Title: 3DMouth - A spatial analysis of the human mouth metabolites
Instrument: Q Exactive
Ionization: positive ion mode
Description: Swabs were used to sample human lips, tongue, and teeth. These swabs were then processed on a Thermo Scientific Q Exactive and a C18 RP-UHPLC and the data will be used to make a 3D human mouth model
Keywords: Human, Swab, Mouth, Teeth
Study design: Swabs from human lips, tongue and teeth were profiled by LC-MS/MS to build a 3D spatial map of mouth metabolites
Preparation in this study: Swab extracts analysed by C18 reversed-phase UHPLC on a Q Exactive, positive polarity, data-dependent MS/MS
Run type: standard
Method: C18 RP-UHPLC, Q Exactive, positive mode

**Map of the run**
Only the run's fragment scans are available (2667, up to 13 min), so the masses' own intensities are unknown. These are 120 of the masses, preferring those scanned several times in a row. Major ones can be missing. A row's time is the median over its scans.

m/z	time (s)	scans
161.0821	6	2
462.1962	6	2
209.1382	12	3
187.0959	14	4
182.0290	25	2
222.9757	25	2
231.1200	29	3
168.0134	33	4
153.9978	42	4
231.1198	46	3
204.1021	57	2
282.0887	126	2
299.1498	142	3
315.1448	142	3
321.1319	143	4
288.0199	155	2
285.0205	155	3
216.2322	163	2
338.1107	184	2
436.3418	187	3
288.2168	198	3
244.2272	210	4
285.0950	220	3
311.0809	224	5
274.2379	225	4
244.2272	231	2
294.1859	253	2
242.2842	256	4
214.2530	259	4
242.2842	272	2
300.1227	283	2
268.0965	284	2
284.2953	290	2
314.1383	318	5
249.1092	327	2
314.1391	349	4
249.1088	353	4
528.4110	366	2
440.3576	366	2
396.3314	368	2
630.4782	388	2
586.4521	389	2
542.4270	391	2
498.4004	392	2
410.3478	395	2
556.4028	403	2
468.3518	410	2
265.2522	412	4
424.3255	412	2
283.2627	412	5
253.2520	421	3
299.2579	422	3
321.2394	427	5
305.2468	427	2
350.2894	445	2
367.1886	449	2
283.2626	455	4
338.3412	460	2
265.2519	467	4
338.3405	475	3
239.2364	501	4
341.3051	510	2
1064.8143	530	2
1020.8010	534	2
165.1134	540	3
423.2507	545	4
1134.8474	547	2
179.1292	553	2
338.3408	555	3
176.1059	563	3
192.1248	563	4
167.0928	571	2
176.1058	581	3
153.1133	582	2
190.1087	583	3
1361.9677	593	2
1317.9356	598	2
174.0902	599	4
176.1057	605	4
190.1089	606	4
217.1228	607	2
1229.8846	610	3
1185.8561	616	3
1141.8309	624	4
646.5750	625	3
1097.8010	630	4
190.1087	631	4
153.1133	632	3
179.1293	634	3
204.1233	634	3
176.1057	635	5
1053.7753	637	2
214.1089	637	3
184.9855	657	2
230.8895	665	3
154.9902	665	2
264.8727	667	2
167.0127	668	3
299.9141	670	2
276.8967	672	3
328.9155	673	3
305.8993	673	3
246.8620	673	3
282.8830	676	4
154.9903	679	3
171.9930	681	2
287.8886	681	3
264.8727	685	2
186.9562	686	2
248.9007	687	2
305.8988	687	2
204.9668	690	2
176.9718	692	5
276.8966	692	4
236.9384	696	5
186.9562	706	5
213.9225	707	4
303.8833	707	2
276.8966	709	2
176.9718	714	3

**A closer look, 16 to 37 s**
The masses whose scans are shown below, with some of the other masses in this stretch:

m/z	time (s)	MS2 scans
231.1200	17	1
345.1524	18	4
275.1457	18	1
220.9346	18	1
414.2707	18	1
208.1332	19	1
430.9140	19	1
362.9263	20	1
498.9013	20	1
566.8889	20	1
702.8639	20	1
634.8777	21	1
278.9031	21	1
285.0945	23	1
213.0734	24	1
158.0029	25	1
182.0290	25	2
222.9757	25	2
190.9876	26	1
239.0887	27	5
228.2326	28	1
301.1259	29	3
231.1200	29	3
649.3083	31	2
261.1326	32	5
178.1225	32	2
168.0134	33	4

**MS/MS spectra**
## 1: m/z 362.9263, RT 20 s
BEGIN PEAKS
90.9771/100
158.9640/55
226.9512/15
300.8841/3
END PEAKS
Reads as salt cluster ion.

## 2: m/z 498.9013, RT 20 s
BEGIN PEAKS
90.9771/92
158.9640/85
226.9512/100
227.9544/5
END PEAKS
Reads as salt cluster ion.

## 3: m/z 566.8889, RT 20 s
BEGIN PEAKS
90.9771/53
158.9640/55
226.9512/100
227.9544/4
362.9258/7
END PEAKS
Reads as salt cluster ion.

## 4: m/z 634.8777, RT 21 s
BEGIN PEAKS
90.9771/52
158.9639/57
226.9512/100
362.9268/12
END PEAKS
Reads as salt cluster ion.

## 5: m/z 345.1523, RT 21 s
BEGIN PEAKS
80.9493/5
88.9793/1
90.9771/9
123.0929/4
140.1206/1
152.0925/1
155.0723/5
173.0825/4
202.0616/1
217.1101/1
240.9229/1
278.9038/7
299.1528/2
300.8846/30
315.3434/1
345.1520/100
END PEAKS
Ion formula probably C16H25O8+. This scan alone may not settle the call.

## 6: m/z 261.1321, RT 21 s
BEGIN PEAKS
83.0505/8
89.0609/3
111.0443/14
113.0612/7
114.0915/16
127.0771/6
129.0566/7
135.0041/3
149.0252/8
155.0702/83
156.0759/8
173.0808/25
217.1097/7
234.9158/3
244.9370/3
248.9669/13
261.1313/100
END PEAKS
Probably not a sample metabolite as such: magnesium adduct ion, MgC12H19N3O2+.

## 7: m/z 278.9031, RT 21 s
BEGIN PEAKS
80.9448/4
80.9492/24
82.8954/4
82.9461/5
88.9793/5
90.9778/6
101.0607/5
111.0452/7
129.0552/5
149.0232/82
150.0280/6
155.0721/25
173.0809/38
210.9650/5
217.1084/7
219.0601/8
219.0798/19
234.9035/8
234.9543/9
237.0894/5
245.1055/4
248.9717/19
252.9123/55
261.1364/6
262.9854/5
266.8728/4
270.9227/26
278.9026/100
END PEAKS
Reads as inorganic or metal-containing ion.

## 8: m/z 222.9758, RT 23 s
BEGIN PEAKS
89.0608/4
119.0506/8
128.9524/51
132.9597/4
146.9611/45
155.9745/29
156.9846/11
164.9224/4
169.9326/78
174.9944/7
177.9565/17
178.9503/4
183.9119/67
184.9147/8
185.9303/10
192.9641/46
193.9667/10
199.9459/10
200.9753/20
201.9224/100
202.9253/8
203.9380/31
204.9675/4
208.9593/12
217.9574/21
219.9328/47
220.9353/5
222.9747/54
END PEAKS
Reads as inorganic or metal-containing ion.

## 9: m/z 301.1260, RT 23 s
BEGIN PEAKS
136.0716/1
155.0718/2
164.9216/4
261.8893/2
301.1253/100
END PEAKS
Ion formula probably C12H22NaO7+. This scan alone may not settle the call.

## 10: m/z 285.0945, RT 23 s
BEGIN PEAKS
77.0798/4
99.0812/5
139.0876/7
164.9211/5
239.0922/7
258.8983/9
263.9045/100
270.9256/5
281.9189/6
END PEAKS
Ion formula probably C11H18NaO7+. This ion alone may not settle the call.

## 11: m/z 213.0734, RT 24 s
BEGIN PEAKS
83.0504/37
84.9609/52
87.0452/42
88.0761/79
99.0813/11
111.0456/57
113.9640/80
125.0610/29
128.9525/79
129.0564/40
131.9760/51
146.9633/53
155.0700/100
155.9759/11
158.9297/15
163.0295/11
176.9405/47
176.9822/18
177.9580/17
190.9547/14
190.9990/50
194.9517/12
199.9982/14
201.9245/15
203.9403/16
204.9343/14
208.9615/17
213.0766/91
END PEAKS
Ion formula probably C8H14NaO5+. This ion alone may not settle the call. Much of the strong signal is not assigned to this ion.

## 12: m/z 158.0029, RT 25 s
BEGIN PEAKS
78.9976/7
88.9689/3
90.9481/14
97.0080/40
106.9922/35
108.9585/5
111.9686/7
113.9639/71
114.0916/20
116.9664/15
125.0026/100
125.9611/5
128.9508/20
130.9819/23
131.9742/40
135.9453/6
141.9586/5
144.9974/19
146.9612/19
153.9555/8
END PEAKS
Reads as inorganic or metal-containing ion.

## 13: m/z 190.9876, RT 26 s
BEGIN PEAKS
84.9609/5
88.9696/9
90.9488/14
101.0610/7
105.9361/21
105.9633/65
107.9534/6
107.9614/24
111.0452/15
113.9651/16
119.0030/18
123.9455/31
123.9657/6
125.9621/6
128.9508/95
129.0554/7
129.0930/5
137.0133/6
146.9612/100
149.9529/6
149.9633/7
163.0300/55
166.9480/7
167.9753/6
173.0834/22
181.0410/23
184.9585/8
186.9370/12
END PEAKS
Reads as inorganic or metal-containing ion.

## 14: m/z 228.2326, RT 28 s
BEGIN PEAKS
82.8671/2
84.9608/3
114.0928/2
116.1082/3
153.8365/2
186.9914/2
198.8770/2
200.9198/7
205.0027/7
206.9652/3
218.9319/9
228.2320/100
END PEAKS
Ion formula probably C14H30NO+. This scan alone may not settle the call.

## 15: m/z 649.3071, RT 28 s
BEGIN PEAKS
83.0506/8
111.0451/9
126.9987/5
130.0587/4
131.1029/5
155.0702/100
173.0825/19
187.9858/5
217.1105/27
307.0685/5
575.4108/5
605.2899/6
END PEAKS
Ion formula probably C30H49O15+.
Annotated peaks:
83.0506: C5H7O+
111.0451: C6H7O2+
155.0702: C8H11O3+
173.0825: C8H13O4+
217.1105: C10H17O5+
307.0685: C11H15O10+
605.2899: C28H45O14+
Chance of each structure for C30H48O15 [M+H]+:
O=C1CCCCC(=O)OCCOCCOC(=O)CCCCC(=O)OCCOCCOC(=O)CCCCC(=O)OCCOCCO1 (in silico): 22%
other: 78%

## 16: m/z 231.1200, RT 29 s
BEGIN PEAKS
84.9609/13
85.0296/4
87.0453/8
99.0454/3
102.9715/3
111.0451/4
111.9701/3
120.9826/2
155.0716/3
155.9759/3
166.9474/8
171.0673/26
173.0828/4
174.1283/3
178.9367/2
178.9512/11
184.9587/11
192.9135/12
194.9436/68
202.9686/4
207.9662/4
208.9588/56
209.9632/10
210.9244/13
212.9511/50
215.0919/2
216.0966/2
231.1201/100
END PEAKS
Ion formula C9H20NaO5+; adduct and structure open. This ion alone may not settle the call. Much of the strong signal is not assigned to this ion.

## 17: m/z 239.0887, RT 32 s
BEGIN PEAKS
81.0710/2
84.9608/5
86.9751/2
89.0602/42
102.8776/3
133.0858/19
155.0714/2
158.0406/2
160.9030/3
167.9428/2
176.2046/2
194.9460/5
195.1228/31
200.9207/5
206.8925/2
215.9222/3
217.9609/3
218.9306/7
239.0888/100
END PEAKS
[M+Na]+ of C10H16O5; best candidate, uncertain: Lactone G (AA-DEG), O=C1CCCCC(=O)OCCOCCO1. This ion alone may not settle the call.
Annotated peaks:
81.0710: C6H9+
89.0602: C4H9O2+
133.0858: C6H13O3+
155.0714: C8H11O3+
239.0888: C10H16NaO5+ (precursor)

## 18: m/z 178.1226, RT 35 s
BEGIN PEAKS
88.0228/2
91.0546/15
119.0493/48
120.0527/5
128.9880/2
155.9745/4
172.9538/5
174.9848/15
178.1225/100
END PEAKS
Ion formula C11H16NO+; adduct and structure open. This scan alone may not settle the call.
Annotated peaks:
91.0546: C7H7+
119.0493: C8H7O+
178.1225: C11H16NO+ (precursor)

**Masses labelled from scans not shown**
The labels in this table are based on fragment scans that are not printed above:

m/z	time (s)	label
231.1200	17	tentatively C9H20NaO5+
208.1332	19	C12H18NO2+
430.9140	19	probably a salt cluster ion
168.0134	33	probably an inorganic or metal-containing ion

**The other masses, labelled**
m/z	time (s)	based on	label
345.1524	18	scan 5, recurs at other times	tentatively C16H25O8+ (perhaps background, or a peak's tail)
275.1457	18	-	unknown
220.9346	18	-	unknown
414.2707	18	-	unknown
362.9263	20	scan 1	probably a salt cluster ion
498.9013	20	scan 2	probably a salt cluster ion
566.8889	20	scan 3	probably a salt cluster ion
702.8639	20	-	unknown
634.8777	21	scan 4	probably a salt cluster ion
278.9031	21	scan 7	probably an inorganic or metal-containing ion
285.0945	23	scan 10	tentatively C11H18NaO7+
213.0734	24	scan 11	tentatively C8H14NaO5+ (the spectrum may be mixed)
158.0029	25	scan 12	probably an inorganic or metal-containing ion
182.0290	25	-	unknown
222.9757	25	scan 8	probably an inorganic or metal-containing ion
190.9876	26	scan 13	probably an inorganic or metal-containing ion
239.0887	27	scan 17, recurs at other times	tentatively Lactone G (AA-DEG), C10H16O5 [M+Na]+, usually a lab contaminant (perhaps background, or a peak's tail)
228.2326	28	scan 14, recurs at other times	tentatively C14H30NO+ (perhaps background, or a peak's tail)
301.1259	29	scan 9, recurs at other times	tentatively C12H22NaO7+ (perhaps background, or a peak's tail)
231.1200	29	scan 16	probably C9H20NaO5+ (the spectrum may be mixed)
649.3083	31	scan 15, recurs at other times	tentatively C30H49O15+ (perhaps background, or a peak's tail)
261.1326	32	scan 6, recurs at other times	probably a magnesium adduct ion (perhaps background, or a peak's tail)
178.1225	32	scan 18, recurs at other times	probably C11H16NO+ (perhaps background, or a peak's tail)